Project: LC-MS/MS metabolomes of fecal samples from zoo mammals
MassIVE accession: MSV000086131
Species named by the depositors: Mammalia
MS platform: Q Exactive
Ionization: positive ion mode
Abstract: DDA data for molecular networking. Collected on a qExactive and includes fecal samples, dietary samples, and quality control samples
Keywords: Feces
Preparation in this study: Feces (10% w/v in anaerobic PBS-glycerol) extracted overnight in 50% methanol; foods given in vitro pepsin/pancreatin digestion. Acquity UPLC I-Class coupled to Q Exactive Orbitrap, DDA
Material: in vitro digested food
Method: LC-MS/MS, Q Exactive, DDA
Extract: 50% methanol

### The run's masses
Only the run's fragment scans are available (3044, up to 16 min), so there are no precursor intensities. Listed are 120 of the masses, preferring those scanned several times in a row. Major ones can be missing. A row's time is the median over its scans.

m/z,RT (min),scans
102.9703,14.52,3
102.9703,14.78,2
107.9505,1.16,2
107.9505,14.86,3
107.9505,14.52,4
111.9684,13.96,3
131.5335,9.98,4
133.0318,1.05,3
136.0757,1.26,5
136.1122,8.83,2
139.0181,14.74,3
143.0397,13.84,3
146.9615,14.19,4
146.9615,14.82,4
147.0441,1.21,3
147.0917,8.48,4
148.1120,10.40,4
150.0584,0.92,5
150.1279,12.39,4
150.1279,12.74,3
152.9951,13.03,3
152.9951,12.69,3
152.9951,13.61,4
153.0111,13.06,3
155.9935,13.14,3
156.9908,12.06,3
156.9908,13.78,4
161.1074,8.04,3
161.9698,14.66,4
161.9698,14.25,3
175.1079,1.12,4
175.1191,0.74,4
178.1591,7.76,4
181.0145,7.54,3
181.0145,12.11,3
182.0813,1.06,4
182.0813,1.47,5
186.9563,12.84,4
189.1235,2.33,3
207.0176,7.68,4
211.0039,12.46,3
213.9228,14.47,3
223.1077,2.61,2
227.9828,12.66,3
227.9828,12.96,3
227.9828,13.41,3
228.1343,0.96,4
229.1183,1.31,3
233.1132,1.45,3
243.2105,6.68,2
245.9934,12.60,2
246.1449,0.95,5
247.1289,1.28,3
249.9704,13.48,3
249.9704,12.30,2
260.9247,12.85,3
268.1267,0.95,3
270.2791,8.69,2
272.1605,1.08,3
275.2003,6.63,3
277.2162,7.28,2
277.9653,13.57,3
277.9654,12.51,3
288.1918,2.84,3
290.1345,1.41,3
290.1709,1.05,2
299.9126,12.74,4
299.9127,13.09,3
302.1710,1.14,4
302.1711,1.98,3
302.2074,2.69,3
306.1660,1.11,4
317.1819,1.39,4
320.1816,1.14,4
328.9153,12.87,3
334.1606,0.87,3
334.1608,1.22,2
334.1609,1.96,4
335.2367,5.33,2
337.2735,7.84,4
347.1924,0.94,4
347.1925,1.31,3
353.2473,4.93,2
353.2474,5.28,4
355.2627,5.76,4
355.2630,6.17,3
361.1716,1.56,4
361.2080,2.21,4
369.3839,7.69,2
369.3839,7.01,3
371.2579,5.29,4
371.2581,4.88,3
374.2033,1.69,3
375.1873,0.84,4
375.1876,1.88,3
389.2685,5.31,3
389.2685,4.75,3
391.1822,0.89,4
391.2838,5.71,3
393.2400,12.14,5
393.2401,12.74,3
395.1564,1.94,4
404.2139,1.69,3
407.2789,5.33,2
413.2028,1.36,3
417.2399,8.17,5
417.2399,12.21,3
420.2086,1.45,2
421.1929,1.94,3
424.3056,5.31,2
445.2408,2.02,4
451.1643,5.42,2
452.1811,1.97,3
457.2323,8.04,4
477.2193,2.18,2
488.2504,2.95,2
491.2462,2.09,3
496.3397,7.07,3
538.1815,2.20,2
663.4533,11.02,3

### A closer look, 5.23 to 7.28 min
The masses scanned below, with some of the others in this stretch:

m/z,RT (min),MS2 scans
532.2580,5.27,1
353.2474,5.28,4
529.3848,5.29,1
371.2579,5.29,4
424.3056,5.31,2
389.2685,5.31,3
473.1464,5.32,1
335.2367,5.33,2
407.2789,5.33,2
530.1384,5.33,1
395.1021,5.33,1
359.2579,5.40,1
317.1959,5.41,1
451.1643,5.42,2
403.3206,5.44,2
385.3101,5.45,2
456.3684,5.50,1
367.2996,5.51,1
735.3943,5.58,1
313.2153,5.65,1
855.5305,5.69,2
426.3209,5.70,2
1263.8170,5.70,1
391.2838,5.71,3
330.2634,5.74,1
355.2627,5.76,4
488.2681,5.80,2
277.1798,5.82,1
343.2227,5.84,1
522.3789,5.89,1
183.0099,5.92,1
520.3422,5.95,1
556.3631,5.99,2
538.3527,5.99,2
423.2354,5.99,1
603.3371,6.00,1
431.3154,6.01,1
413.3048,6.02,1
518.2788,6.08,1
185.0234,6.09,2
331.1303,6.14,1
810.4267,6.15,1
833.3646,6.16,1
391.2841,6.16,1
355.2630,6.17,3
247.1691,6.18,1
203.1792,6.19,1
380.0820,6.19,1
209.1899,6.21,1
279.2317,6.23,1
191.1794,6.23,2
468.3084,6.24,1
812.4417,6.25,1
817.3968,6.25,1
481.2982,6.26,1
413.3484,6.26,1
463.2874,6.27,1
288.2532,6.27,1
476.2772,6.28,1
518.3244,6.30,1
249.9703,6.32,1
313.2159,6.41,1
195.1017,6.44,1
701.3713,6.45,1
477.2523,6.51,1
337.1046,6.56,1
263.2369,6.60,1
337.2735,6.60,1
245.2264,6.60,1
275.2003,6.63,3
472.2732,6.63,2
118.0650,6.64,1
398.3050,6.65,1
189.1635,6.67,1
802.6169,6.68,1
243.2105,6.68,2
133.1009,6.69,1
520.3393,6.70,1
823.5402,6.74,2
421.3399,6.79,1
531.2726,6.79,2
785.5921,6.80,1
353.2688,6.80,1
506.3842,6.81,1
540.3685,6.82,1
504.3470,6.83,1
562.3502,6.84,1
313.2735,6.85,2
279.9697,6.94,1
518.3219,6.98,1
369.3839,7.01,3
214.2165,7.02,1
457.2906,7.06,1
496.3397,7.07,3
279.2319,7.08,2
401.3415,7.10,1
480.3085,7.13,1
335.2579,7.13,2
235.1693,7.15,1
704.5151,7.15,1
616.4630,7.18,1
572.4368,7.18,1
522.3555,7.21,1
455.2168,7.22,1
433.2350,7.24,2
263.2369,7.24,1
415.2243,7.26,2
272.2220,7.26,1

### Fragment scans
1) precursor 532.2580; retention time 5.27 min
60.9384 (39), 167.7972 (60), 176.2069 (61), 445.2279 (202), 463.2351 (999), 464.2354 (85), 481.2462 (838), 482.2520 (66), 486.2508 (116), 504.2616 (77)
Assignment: Candidate ion formulas, none certain: C25H42NO9S+ 0.25.

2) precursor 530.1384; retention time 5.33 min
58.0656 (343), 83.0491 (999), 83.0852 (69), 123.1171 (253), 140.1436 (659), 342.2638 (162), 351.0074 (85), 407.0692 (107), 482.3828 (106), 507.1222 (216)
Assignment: Small ions: 140.1436 C9H18N+, 123.1171 C9H15+, 83.0852 C6H11+, 83.0491 C5H7O+, 58.0656 C3H8N+. Candidate ion formulas, none certain: C36H20NO4+ 0.21; C17H29N3O14P+ 0.12.

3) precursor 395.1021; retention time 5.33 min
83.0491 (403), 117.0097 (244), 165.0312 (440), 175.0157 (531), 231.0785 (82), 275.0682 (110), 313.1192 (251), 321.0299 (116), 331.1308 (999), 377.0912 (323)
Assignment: Mass differences fit H2O to 377.0912. Small ions: 83.0491 C5H7O+. Candidate ion formulas, none certain: C21H21ClNaO4+ 0.10.

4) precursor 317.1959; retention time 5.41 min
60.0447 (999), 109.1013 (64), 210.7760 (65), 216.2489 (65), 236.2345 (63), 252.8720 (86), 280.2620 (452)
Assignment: Small ions: 109.1013 C8H13+, 60.0447 C2H6NO+.

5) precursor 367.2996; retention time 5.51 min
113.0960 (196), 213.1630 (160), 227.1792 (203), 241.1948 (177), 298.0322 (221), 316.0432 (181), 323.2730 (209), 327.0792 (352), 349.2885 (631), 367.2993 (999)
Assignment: Ion formula probably C26H39O+.
Fragment ions:
113.0960 C7H13O+
213.1630 C16H21+ (loss of C10H18O)
227.1792 C17H23+ (loss of C9H16O)
241.1948 C18H25+ (loss of C8H14O)
323.2730 C24H35+ (loss of C2H4O)
349.2885 C26H37+ (loss of H2O)
367.2993 C26H39O+ precursor

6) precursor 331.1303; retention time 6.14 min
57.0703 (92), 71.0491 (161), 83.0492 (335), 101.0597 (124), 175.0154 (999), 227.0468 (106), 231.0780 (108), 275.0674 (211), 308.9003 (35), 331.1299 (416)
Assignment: Ion formula probably C17H24KO4+. Another ion of the same compound would help confirm this.
Fragment ions:
57.0703 C4H9+
71.0491 C4H7O+
83.0492 C5H7O+
101.0597 C5H9O2+
175.0154 C8H8KO2+ (loss of C9H16O2)
227.0468 C12H12KO2+ (loss of C5H12O2)
231.0780 C12H16KO2+ (loss of C5H8O2)
275.0674 C13H16KO4+ (loss of C4H8)
331.1299 C17H24KO4+ precursor

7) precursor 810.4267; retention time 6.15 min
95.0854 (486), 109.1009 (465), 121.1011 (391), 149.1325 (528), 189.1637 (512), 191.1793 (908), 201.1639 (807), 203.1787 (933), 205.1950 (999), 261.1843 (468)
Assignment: C41H64NO15+; most likely C41H60O15 as [M+NH4]+. No structure assigned.
Possible structures for C41H60O15 [M+NH4]+ (probability):
Betavulgaroside II, CC1(C)CCC2(C(=O)O)CCC3(C)C(=CCC4C5(C)CCC(OC6OC(C(=O)O)C7OC(O)(C(=O)O)C(OCC(=O)O)OC7C6O)C(C)(C)C5CCC43C)C2C1: 19%
CC1(C)CCC2(C(=O)OC3OC(C(=O)O)C(O)C(O)C3O)CCC3(C)C(=CCC4C5(C)CCC(OC6OC(C(=O)O)C(=O)OC6O)C(C)(C)C5CCC43C)C2C1 (in silico): 4%
other: 77%
Fragment ions:
95.0854 C7H11+
109.1009 C8H13+
121.1011 C9H13+
149.1325 C11H17+
189.1637 C14H21+
191.1793 C14H23+
201.1639 C15H21+
203.1787 C15H23+
205.1950 C15H25+
261.1843 C17H25O2+

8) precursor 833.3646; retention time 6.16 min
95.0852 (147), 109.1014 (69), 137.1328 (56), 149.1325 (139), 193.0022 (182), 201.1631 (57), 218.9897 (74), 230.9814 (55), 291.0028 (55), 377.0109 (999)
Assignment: Small ions: 149.1325 C11H17+, 137.1328 C10H17+, 109.1014 C8H13+, 95.0852 C7H11+.

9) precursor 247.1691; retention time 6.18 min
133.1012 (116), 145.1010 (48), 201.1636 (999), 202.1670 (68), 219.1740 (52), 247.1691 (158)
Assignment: Composition C16H23O2+; not identified further.
Fragment ions:
133.1012 C10H13+ (loss of C6H10O2)
145.1010 C11H13+ (loss of C5H10O2)
201.1636 C15H21+ (loss of CH2O2)
219.1740 C15H23O+ (loss of CO)
247.1691 C16H23O2+ precursor

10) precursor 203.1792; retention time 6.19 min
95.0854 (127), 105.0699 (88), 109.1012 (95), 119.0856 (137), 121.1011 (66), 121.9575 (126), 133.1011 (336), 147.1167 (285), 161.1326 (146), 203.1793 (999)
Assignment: Composition C15H23+; not identified further.
Fragment ions:
95.0854 C7H11+ (loss of C8H12)
105.0699 C8H9+ (loss of C7H14)
109.1012 C8H13+ (loss of C7H10)
119.0856 C9H11+ (loss of C6H12)
121.1011 C9H13+ (loss of C6H10)
133.1011 C10H13+ (loss of C5H10)
147.1167 C11H15+ (loss of C4H8)
161.1326 C12H17+ (loss of C3H6)
203.1793 C15H23+ precursor

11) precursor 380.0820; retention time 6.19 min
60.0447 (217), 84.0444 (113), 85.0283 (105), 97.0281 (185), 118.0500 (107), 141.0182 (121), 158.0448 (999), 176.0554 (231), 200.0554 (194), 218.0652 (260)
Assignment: Precursor ion composition C13H18NO12+; no structure assigned.
Fragment ions:
60.0447 C2H6NO+
84.0444 C4H6NO+
85.0283 C4H5O2+
97.0281 C5H5O2+
118.0500 C4H8NO3+
141.0182 C6H5O4+
158.0448 C6H8NO4+
176.0554 C6H10NO5+
200.0554 C8H10NO5+ (loss of C5H8O7)
218.0652 C8H12NO6+ (loss of C5H6O6)

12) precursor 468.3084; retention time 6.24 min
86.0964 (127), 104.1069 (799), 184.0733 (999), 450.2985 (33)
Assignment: [M+H]+ of LPC 14:0, C22H46NO7P (rule-based lipid annotation).
Fragment ions:
86.0964 C5H12N+
104.1069 C5H14NO+
184.0733 C5H15NO4P+

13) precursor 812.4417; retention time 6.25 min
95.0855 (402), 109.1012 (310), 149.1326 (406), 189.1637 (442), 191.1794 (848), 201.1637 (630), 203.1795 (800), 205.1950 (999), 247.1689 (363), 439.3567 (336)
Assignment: Tentatively Betavulgaroside IV, CC1(C)CCC2(C(=O)O)CCC3(C)C(=CCC4C5(C)CCC(OC6OC(C(=O)O)C(O)C(OC(OCC(=O)O)C(O)C(=O)O)C6O)C(C)(C)C5CCC43C)C2C1 or a related isomer (C41H62O15, [M+NH4]+). Likely class: Prenol lipids.
Possible structures for C41H62O15 [M+NH4]+ (probability):
Betavulgaroside IV, CC1(C)CCC2(C(=O)O)CCC3(C)C(=CCC4C5(C)CCC(OC6OC(C(=O)O)C(O)C(OC(OCC(=O)O)C(O)C(=O)O)C6O)C(C)(C)C5CCC43C)C2C1: 36%
CC1C(OC2OC(C(=O)O)C(O)C(O)C2OC2OC(C(=O)O)C(O)C(O)C2O)CCC2(C)C1CCC1(C)C2CC=C2C3CC(C)(C(=O)O)CCC3(C)CCC21C: 7%
other: 57%
Fragment ions:
95.0855 C7H11+
109.1012 C8H13+
149.1326 C11H17+
189.1637 C14H21+
191.1794 C14H23+
201.1637 C15H21+
203.1795 C15H23+
205.1950 C15H25+
247.1689 C16H23O2+
439.3567 C30H47O2+

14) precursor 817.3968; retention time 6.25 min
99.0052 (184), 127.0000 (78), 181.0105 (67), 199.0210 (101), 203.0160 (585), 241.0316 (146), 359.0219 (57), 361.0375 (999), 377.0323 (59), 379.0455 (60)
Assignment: Appears at about the same time as scan 13, and together they fit one molecule, C41H62O15, as [M+NH4]+ there and [M+Na]+ here. Tentatively Betavulgaroside IV, CC1(C)CCC2(C(=O)O)CCC3(C)C(=CCC4C5(C)CCC(OC6OC(C(=O)O)C(O)C(OC(OCC(=O)O)C(O)C(=O)O)C6O)C(C)(C)C5CCC43C)C2C1 or a related isomer (C41H62O15, [M+Na]+).
Fragment ions:
99.0052 C2H4NaO3+
127.0000 C3H4NaO4+
181.0105 C6H6NaO5+
199.0210 C6H8NaO6+
203.0160 C5H8NaO7+
241.0316 C8H10NaO7+
359.0219 C11H12NaO12+
361.0375 C11H14NaO12+
377.0323 C11H14NaO13+
379.0455 C20H11O8+

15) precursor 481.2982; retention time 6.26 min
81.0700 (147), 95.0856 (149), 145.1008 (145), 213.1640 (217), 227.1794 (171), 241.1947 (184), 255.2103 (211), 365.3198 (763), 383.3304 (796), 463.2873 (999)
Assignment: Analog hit: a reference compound | CC(CCCC(C)(O)COS(=O)(=O)O)C1CCC2C3C(O)CC4CC(O)CCC4(C)C3CC(O)C12C | [M+H-2H2O]+ | delta -15.9949 | -O. (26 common, 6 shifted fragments) That gives C27H45O5S+. Treat the relationship as a lead only.
Fragment ions:
145.1008 C11H13+
213.1640 C16H21+
227.1794 C17H23+
241.1947 C18H25+
255.2103 C19H27+
383.3304 C27H43O+ (loss of H2O4S)
463.2873 C27H43O4S+ (loss of H2O)

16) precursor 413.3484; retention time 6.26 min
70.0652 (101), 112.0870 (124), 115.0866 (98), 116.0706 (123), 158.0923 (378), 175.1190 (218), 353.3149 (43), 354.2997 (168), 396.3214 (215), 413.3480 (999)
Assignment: Putatively C16:0 N-Acyl Arginine (C22H44N4O3, [M+H]+): NC(N)=NCCCC(NC(=O)CCCCCCCCCCCCCCC)C(=O)O Branching and double-bond position are not determined by this spectrum.
Fragment ions:
70.0652 C4H8N+
112.0870 C5H10N3+
115.0866 C5H11N2O+
116.0706 C5H10NO2+
158.0923 C6H12N3O2+
175.1190 C6H15N4O2+
354.2997 C21H40NO3+ (loss of CH5N3)
396.3214 C22H42N3O3+ (loss of NH3)
413.3480 C22H45N4O3+ precursor

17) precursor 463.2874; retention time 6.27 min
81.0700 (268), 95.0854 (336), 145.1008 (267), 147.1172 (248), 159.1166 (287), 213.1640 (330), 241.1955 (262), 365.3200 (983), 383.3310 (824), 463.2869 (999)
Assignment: Composition C27H43O4S+; not identified further.
Fragment ions:
81.0700 C6H9+
95.0854 C7H11+
145.1008 C11H13+
147.1172 C11H15+
159.1166 C12H15+
213.1640 C16H21+
241.1955 C18H25+
365.3200 C27H41+ (loss of H2O4S)
383.3310 C27H43O+ (loss of SO3)
463.2869 C27H43O4S+ precursor

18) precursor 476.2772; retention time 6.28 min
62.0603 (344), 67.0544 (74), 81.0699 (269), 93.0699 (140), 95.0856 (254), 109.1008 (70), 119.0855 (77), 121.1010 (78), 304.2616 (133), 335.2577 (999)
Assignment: [M+H]+ of LPE 18:3, C23H42NO7P (rule-based lipid annotation).
Fragment ions:
62.0603 C2H8NO+
67.0544 C5H7+
81.0699 C6H9+
93.0699 C7H9+
95.0856 C7H11+
109.1008 C8H13+
119.0855 C9H11+
121.1010 C9H13+
335.2577 C21H35O3+ (loss of C2H8NO4P)

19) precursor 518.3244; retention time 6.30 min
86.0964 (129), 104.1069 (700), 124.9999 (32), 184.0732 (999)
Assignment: LPC 18:3, C26H48NO7P, [M+H]+; lysophosphatidylcholine by its class-specific fragments. The chain is known only by its carbons and double bonds.
Fragment ions:
86.0964 C5H12N+
104.1069 C5H14NO+
184.0732 C5H15NO4P+

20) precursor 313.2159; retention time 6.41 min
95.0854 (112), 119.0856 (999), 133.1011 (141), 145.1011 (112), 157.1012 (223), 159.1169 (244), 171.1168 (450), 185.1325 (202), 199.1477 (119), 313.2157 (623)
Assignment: Ion formula probably C21H29O2+.
Fragment ions:
95.0854 C7H11+
119.0856 C9H11+ (loss of C12H18O2)
133.1011 C10H13+ (loss of C11H16O2)
145.1011 C11H13+ (loss of C10H16O2)
157.1012 C12H13+ (loss of C9H16O2)
159.1169 C12H15+ (loss of C9H14O2)
171.1168 C13H15+ (loss of C8H14O2)
185.1325 C14H17+ (loss of C7H12O2)
199.1477 C15H19+ (loss of C6H10O2)
313.2157 C21H29O2+ precursor

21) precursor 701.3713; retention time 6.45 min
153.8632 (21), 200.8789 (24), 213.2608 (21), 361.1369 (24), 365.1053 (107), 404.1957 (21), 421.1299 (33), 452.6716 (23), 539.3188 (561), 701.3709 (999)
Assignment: Ion formula probably C33H58NaO14+. A better scan would help confirm this.
Fragment ions:
365.1053 C12H22NaO11+
539.3188 C27H48NaO9+ (loss of C6H10O5)
701.3709 C33H58NaO14+ precursor

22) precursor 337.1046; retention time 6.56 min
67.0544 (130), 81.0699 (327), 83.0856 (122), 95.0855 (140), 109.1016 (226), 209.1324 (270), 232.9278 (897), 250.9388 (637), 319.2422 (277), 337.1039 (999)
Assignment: Ion formula probably C18H18NaO5+. The call may need more than this one scan.

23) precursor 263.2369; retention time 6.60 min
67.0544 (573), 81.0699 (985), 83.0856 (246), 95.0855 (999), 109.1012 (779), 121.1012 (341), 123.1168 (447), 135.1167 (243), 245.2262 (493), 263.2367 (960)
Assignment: Composition C18H31O+; not identified further.
Fragment ions:
67.0544 C5H7+ (loss of C13H24O)
81.0699 C6H9+ (loss of C12H22O)
83.0856 C6H11+ (loss of C12H20O)
95.0855 C7H11+ (loss of C11H20O)
109.1012 C8H13+ (loss of C10H18O)
121.1012 C9H13+ (loss of C9H18O)
123.1168 C9H15+ (loss of C9H16O)
135.1167 C10H15+ (loss of C8H16O)
245.2262 C18H29+ (loss of H2O)
263.2367 C18H31O+ precursor

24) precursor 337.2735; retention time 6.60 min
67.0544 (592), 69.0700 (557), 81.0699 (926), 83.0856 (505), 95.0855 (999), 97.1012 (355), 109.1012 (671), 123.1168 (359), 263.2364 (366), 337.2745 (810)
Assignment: Composition C21H37O3+; not identified further.
Fragment ions:
67.0544 C5H7+
69.0700 C5H9+
81.0699 C6H9+
83.0856 C6H11+
95.0855 C7H11+
97.1012 C7H13+
109.1012 C8H13+
123.1168 C9H15+
263.2364 C18H31O+ (loss of C3H6O2)
337.2745 C21H37O3+ precursor

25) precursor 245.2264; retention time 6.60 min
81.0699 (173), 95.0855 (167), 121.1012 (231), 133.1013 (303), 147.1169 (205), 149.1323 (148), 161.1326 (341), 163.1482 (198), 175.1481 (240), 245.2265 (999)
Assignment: Composition C18H29+; not identified further.
Fragment ions:
81.0699 C6H9+ (loss of C12H20)
95.0855 C7H11+ (loss of C11H18)
121.1012 C9H13+ (loss of C9H16)
133.1013 C10H13+ (loss of C8H16)
147.1169 C11H15+ (loss of C7H14)
149.1323 C11H17+ (loss of C7H12)
161.1326 C12H17+ (loss of C6H12)
163.1482 C12H19+ (loss of C6H10)
175.1481 C13H19+ (loss of C5H10)
245.2265 C18H29+ precursor

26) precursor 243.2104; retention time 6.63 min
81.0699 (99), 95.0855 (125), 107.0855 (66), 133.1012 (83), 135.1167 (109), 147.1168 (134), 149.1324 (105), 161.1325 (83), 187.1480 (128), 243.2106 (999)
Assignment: Composition C18H27+; not identified further.
Fragment ions:
81.0699 C6H9+ (loss of C12H18)
95.0855 C7H11+ (loss of C11H16)
107.0855 C8H11+ (loss of C10H16)
133.1012 C10H13+ (loss of C8H14)
135.1167 C10H15+ (loss of C8H12)
147.1168 C11H15+ (loss of C7H12)
149.1324 C11H17+ (loss of C7H10)
161.1325 C12H17+ (loss of C6H10)
187.1480 C14H19+ (loss of C4H8)
243.2106 C18H27+ precursor

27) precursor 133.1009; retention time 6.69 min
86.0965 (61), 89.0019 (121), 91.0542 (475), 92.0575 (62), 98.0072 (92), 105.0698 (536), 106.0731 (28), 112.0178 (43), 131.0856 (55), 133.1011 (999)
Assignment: Mass differences fit C2H4 to 105.0698, C3H6 to 91.0542. Small ions: 131.0856 C10H11+, 105.0698 C8H9+, 91.0542 C7H7+.

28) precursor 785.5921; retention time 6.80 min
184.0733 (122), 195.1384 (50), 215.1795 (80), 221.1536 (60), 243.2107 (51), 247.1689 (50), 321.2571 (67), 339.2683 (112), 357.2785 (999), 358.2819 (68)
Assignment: Composition C48H81O8+; not identified further.
Fragment ions:
195.1384 C12H19O2+
215.1795 C16H23+
221.1536 C14H21O2+
243.2107 C18H27+
247.1689 C16H23O2+
321.2571 C24H33+
339.2683 C24H35O+
357.2785 C24H37O2+

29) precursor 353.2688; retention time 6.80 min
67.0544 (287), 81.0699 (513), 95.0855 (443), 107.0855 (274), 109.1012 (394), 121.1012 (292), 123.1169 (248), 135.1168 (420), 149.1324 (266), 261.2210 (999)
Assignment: [M+H]+ of MG 18:3, C21H36O4.
Fragment ions:
67.0544 C5H7+
81.0699 C6H9+
95.0855 C7H11+
107.0855 C8H11+
109.1012 C8H13+
121.1012 C9H13+
123.1169 C9H15+
135.1168 C10H15+
149.1324 C11H17+
261.2210 C18H29O+ (loss of C3H8O3)

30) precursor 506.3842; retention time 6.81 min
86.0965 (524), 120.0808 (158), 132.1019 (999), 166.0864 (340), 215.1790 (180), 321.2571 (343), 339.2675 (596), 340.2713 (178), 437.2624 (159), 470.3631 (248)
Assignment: C30H52NO5+; most likely C30H51NO5 as [M+H]+. No structure assigned. Likely class: Steroids and steroid derivatives.
Possible structures for C30H51NO5 [M+H]+ (probability):
leucinodeoxycholic acid, CC(C)CC(NC(=O)CCC(C)C1CCC2C3CCC4CC(O)CCC4(C)C3CC(O)C12C)C(=O)O: 49%
Ile-DCA, CCC(C)C(NC(=O)CCC(C)C1CCC2C3CCC4CC(O)CCC4(C)C3CC(O)C12C)C(=O)O: 11%
Leucine conjugated chenodeoxycholic acid, CC(C)CC(NC(=O)CCC(C)C1CCC2C3C(O)CC4CC(O)CCC4(C)C3CCC12C)C(=O)O: 3%
other: 37%
Fragment ions:
86.0965 C5H12N+
120.0808 C8H10N+
132.1019 C6H14NO2+
166.0864 C9H12NO2+
215.1790 C16H23+
470.3631 C30H48NO3+ (loss of 2 H2O)

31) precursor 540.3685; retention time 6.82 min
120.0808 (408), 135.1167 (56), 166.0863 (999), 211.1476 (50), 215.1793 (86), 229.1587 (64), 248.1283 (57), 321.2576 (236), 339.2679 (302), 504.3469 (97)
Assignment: Neutral formula C33H49NO5 ([M+H]+); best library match Phe-DCA, SMILES CC(CCC(=O)NC(Cc1ccccc1)C(=O)O)C1CCC2C3CCC4CC(O)CCC4(C)C3CC(O)C12C. The isomer Phe-HDCA (CC(CCC(=O)NC(Cc1ccccc1)C(=O)O)C1CCC2C3CC(O)C4CC(O)CCC4(C)C3CCC12C) fits about as well.
Fragment ions:
120.0808 C8H10N+
135.1167 C10H15+
166.0863 C9H12NO2+
211.1476 C16H19+
215.1793 C16H23+
229.1587 C16H21O+
248.1283 C14H18NO3+
321.2576 C24H33+
339.2679 C24H35O+
504.3469 C33H46NO3+ (loss of 2 H2O)

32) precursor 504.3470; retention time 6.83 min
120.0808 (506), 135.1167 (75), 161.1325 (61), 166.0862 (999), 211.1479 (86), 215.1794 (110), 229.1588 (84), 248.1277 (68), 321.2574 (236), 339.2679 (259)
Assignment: Elutes with scan 31, and together they fit one molecule, C33H49NO5, as [M+H]+ there and [M+H-2H2O]+ here. C33H49NO5, seen as [M+H-2H2O]+. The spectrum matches Phe-DCA, CC(CCC(=O)NC(Cc1ccccc1)C(=O)O)C1CCC2C3CCC4CC(O)CCC4(C)C3CC(O)C12C (MSI level 2). Could also be Phenylalanine conjugated chenodeoxycholic acid (CC(CCC(=O)NC(Cc1ccccc1)C(=O)O)C1CCC2C3C(O)CC4CC(O)CCC4(C)C3CCC12C).
Fragment ions:
120.0808 C8H10N+
135.1167 C10H15+
161.1325 C12H17+
166.0862 C9H12NO2+
211.1479 C16H19+
215.1794 C16H23+
229.1588 C16H21O+
248.1277 C14H18NO3+
321.2574 C24H33+ (loss of C9H13NO3)
339.2679 C24H35O+ (loss of C9H11NO2)

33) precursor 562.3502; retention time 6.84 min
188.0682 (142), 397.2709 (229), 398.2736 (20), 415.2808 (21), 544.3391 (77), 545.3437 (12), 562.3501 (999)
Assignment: Appears at about the same time as scan 31, and the two masses fit one molecule, C33H49NO5, as [M+H]+ there and [M+Na]+ here. [M+Na]+ of C33H49NO5: Phe-DCA, CC(CCC(=O)NC(Cc1ccccc1)C(=O)O)C1CCC2C3CCC4CC(O)CCC4(C)C3CC(O)C12C, or an isomer much like it. Likely class: Steroids and steroid derivatives.
Possible structures for C33H49NO5 [M+Na]+ (probability):
Phe-DCA, CC(CCC(=O)NC(Cc1ccccc1)C(=O)O)C1CCC2C3CCC4CC(O)CCC4(C)C3CC(O)C12C: 48%
Phenylalanine conjugated chenodeoxycholic acid, CC(CCC(=O)NC(Cc1ccccc1)C(=O)O)C1CCC2C3C(O)CC4CC(O)CCC4(C)C3CCC12C: 6%
CC(CCC(=O)NC(Cc1ccccc1)C(=O)O)C1CCC2C3C(O)CC4CCCCC4(C)C3CC(O)C12C (in silico): 4%
other: 42%
Fragment ions:
188.0682 C9H11NNaO2+
397.2709 C24H38NaO3+ (loss of C9H11NO2)
415.2808 C24H40NaO4+ (loss of C9H9NO)
544.3391 C33H47NNaO4+ (loss of H2O)
562.3501 C33H49NNaO5+ precursor

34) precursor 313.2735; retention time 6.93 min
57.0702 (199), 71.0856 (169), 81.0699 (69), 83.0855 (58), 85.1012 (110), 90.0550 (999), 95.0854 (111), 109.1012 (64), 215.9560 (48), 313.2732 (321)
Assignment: Composition C19H37O3+; not identified further. Much of the strong signal is not assigned to this ion.

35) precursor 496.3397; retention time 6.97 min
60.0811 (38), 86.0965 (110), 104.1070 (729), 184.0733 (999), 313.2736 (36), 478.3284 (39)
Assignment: Lipid: LPC 16:0 (C24H50NO7P, [M+H]+).
Fragment ions:
86.0965 C5H12N+
104.1070 C5H14NO+
184.0733 C5H15NO4P+

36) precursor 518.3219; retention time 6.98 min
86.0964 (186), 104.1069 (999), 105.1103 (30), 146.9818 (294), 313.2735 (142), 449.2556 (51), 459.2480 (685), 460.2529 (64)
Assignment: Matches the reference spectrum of LPC 16:0: C24H50NO7P, ion [M+Na]+. Branching and the place of the chain on the backbone are not determined. (lysophosphatidylcholine).
Fragment ions:
86.0964 C5H12N+
104.1069 C5H14NO+
146.9818 C2H5NaO4P+
313.2735 C19H37O3+
459.2480 C21H41NaO7P+ (loss of C3H9N)

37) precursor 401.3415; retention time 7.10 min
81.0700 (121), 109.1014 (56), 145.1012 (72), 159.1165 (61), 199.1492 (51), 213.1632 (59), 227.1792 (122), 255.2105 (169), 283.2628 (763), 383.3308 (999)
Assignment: Composition C27H45O2+; not identified further. Likely class: Steroids and steroid derivatives.
Fragment ions:
81.0700 C6H9+
109.1014 C8H13+
145.1012 C11H13+
159.1165 C12H15+
213.1632 C16H21+ (loss of C11H24O2)
227.1792 C17H23+ (loss of C10H22O2)
255.2105 C19H27+ (loss of C8H18O2)
283.2628 C18H35O2+ (loss of C9H10)
383.3308 C27H43O+ (loss of H2O)

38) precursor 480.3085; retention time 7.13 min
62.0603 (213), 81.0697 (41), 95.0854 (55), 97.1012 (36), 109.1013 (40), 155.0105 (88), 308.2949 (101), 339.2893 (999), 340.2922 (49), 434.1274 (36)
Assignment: Lipid: LPE 18:1 (C23H46NO7P, [M+H]+).
Fragment ions:
62.0603 C2H8NO+
81.0697 C6H9+
95.0854 C7H11+
109.1013 C8H13+
155.0105 C3H8O5P+
308.2949 C20H38NO+ (loss of C3H9O6P)
339.2893 C21H39O3+ (loss of C2H8NO4P)

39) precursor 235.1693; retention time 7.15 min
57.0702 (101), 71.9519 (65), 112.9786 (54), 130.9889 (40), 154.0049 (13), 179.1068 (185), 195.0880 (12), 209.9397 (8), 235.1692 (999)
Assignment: C15H23O2+; most likely C15H22O2 as [M+H]+. No structure assigned.
Possible structures for C15H22O2 [M+H]+ (probability):
3,5-Ditert-butyl-4-hydroxybenzaldehyde, CC(C)(C)c1cc(C=O)cc(C(C)(C)C)c1O: 46%
3,5-Di-tert-butylsalicylaldehyde, CC(C)(C)c1cc(C=O)c(O)c(C(C)(C)C)c1: 8%
butan-2-yl 4-tert-butylbenzoate, CCC(C)OC(=O)c1ccc(C(C)(C)C)cc1: 3%
other: 43%
Fragment ions:
57.0702 C4H9+ (loss of C11H14O2)
179.1068 C11H15O2+ (loss of C4H8)
235.1692 C15H23O2+ precursor

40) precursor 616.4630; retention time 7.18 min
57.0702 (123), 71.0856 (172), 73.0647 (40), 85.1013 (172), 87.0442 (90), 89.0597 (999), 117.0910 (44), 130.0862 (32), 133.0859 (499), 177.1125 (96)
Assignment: C30H66NO11+; most likely C30H62O11 as [M+NH4]+. No structure assigned. Likely class: Organooxygen compounds.
Possible structures for C30H62O11 [M+NH4]+ (probability):
CCCCCCCCCCOCCOCCOCCOCCOCCOCCOCCOCCOCCOCCO: 46%
other: 54%
Fragment ions:
57.0702 C4H9+
71.0856 C5H11+
85.1013 C6H13+
87.0442 C4H7O2+
89.0597 C4H9O2+
117.0910 C6H13O2+
133.0859 C6H13O3+
177.1125 C8H17O4+

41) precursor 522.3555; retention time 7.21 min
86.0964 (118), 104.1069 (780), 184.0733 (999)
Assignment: Lipid: LPC 18:1 (C26H52NO7P, [M+H]+). Double-bond position and branching are not determined.
Fragment ions:
86.0964 C5H12N+
104.1069 C5H14NO+
184.0733 C5H15NO4P+

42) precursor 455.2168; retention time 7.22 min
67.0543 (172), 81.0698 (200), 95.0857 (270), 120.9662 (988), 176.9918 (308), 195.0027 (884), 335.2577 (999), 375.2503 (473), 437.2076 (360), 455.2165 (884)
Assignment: Composition C21H37NaO7P+; not identified further.
Fragment ions:
67.0543 C5H7+
81.0698 C6H9+
95.0857 C7H11+
176.9918 C3H7NaO5P+
195.0027 C3H9NaO6P+
375.2503 C21H36NaO4+ (loss of HPO3)
437.2076 C21H35NaO6P+ (loss of H2O)
455.2165 C21H37NaO7P+ precursor

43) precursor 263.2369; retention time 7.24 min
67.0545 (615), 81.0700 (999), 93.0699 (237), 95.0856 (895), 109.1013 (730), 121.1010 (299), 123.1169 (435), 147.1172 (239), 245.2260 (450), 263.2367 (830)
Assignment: Composition C18H31O+; not identified further. Likely class: Fatty Acyls.
Fragment ions:
67.0545 C5H7+ (loss of C13H24O)
81.0700 C6H9+ (loss of C12H22O)
93.0699 C7H9+ (loss of C11H22O)
95.0856 C7H11+ (loss of C11H20O)
109.1013 C8H13+ (loss of C10H18O)
121.1010 C9H13+ (loss of C9H18O)
123.1169 C9H15+ (loss of C9H16O)
147.1172 C11H15+ (loss of C7H16O)
245.2260 C18H29+ (loss of H2O)
263.2367 C18H31O+ precursor

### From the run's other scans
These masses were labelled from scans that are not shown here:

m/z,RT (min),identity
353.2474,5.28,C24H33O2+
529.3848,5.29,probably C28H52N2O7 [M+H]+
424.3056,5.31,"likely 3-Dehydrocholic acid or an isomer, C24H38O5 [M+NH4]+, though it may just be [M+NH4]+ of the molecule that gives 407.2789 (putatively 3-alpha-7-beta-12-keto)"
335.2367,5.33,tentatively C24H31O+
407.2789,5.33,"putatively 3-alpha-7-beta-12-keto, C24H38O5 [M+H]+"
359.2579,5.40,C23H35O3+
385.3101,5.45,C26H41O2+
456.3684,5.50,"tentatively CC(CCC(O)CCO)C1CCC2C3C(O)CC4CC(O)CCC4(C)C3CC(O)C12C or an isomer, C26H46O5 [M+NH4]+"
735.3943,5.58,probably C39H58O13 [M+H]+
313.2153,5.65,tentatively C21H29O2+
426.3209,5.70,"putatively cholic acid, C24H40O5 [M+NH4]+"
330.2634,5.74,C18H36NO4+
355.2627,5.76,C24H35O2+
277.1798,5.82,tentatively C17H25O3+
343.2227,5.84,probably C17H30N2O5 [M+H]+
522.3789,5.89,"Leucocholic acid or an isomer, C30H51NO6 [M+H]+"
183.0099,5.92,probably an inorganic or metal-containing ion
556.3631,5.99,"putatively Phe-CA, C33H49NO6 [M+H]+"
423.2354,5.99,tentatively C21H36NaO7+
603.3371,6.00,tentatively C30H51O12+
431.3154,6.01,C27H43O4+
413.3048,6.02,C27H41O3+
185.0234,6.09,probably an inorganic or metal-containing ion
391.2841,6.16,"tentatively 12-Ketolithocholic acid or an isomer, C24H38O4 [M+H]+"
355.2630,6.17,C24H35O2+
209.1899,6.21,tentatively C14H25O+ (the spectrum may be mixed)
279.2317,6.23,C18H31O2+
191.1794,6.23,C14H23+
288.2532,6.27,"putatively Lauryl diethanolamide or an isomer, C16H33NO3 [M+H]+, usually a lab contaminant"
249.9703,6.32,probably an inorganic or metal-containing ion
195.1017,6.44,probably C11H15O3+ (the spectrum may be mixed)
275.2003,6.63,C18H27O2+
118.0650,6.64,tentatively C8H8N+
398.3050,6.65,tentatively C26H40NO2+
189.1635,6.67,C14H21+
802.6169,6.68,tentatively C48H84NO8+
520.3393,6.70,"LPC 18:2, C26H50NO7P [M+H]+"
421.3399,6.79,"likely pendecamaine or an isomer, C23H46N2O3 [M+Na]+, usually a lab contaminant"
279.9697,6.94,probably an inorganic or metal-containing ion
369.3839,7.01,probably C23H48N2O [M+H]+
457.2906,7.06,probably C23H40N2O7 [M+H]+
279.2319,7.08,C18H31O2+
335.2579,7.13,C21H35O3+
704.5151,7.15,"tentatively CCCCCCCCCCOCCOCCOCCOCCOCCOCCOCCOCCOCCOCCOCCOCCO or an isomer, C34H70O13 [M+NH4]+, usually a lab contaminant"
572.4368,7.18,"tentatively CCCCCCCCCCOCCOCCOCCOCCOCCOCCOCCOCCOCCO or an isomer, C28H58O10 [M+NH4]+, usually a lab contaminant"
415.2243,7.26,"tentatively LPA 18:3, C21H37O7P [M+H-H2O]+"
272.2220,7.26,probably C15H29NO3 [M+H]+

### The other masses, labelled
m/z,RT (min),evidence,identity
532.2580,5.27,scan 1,unknown
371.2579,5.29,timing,probably [M+H-2H2O]+ of the molecule that gives 407.2789 (putatively 3-alpha-7-beta-12-keto)
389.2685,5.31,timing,probably [M+H-H2O]+ of the molecule that gives 407.2789 (putatively 3-alpha-7-beta-12-keto)
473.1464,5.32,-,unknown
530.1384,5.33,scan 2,unknown
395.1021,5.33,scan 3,unknown
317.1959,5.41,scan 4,unknown
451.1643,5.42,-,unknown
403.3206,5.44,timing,probably [M+H-2H2O]+ of the molecule that gives 456.3684 (C26H46O5)
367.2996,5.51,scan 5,tentatively C26H39O+
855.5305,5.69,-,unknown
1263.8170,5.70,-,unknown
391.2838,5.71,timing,probably [M+H-H2O]+ of the molecule that gives 426.3209 (putatively cholic acid)
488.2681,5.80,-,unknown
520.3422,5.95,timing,probably [M+H-2H2O]+ of the molecule that gives 556.3631 (putatively Phe-CA)
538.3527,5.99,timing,probably [M+H-H2O]+ of the molecule that gives 556.3631 (putatively Phe-CA)
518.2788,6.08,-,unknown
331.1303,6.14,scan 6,tentatively C17H24KO4+
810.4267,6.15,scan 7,probably C41H60O15 [M+NH4]+
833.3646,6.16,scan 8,unknown
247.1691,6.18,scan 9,C16H23O2+
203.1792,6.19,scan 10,C15H23+
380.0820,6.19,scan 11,C13H18NO12+
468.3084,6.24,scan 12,"LPC 14:0, C22H46NO7P [M+H]+"
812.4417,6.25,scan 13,"tentatively Betavulgaroside IV or an isomer, C41H62O15 [M+NH4]+"
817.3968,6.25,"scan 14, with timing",probably [M+Na]+ of the molecule that gives 812.4417 (tentatively Betavulgaroside IV or an isomer)
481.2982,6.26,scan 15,C27H45O5S+
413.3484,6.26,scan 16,"putatively C16:0 N-Acyl Arginine or an isomer, C22H44N4O3 [M+H]+"
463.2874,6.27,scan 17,C27H43O4S+
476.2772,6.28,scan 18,"LPE 18:3, C23H42NO7P [M+H]+"
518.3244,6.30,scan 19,"LPC 18:3, C26H48NO7P [M+H]+"
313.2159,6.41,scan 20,tentatively C21H29O2+
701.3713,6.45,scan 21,tentatively C33H58NaO14+
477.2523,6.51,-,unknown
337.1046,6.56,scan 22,tentatively C18H18NaO5+
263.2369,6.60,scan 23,C18H31O+
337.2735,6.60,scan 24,C21H37O3+
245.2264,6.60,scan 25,C18H29+
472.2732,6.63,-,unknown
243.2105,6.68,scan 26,C18H27+
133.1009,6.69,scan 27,unknown
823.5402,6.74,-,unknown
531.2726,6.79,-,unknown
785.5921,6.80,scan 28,C48H81O8+
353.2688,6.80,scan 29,"MG 18:3, C21H36O4 [M+H]+"
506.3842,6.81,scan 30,probably C30H51NO5 [M+H]+
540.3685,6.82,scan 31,"putatively Phe-DCA or an isomer, C33H49NO5 [M+H]+"
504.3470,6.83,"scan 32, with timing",probably [M+H-2H2O]+ of the molecule that gives 540.3685 (putatively Phe-DCA or an isomer)
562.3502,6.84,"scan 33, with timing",probably [M+Na]+ of the molecule that gives 540.3685 (putatively Phe-DCA or an isomer)
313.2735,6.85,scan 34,probably C19H37O3+ (the spectrum may be mixed)
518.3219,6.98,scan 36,"putatively LPC 16:0, C24H50NO7P [M+Na]+"
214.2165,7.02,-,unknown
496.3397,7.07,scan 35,"LPC 16:0, C24H50NO7P [M+H]+"
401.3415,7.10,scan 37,C27H45O2+
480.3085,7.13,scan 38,"LPE 18:1, C23H46NO7P [M+H]+"
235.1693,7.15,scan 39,probably C15H22O2 [M+H]+
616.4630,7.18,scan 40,"probably C30H62O11 [M+NH4]+, in a PEG-type series, so probably a contaminant"
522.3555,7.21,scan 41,"LPC 18:1, C26H52NO7P [M+H]+"
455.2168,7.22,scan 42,C21H37NaO7P+
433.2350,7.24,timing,probably [M+H]+ of the molecule that gives 415.2243 (tentatively LPA 18:3)
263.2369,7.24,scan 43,C18H31O+

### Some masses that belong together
- At 5.33 min, 3 masses probably come from one molecule, putatively 3-alpha-7-beta-12-keto (C24H38O5): 407.2789 [M+H]+, 389.2685 [M+H-H2O]+ and 371.2579 [M+H-2H2O]+.
- At 5.50 min, 2 masses probably come from one molecule, tentatively CC(CCC(O)CCO)C1CCC2C3C(O)CC4CC(O)CCC4(C)C3CC(O)C12C or an isomer (C26H46O5): 456.3684 [M+NH4]+ and 403.3206 [M+H-2H2O]+.
- At 5.70 min, 2 masses probably come from one molecule, putatively cholic acid (C24H40O5): 426.3209 [M+NH4]+ and 391.2838 [M+H-H2O]+.
- At 5.99 min, 3 masses probably come from one molecule, putatively Phe-CA (C33H49NO6): 556.3631 [M+H]+, 538.3527 [M+H-H2O]+ and 520.3422 [M+H-2H2O]+.
- At 6.25 min, 2 masses probably come from one molecule, tentatively Betavulgaroside IV or an isomer (C41H62O15): 812.4417 [M+NH4]+ and 817.3968 [M+Na]+.
- At 6.82 min, 3 masses probably come from one molecule, putatively Phe-DCA or an isomer (C33H49NO5): 540.3685 [M+H]+, 562.3502 [M+Na]+ and 504.3470 [M+H-2H2O]+.
- At 7.26 min, 2 masses probably come from one molecule, tentatively LPA 18:3 (C21H37O7P): 415.2243 [M+H-H2O]+ and 433.2350 [M+H]+.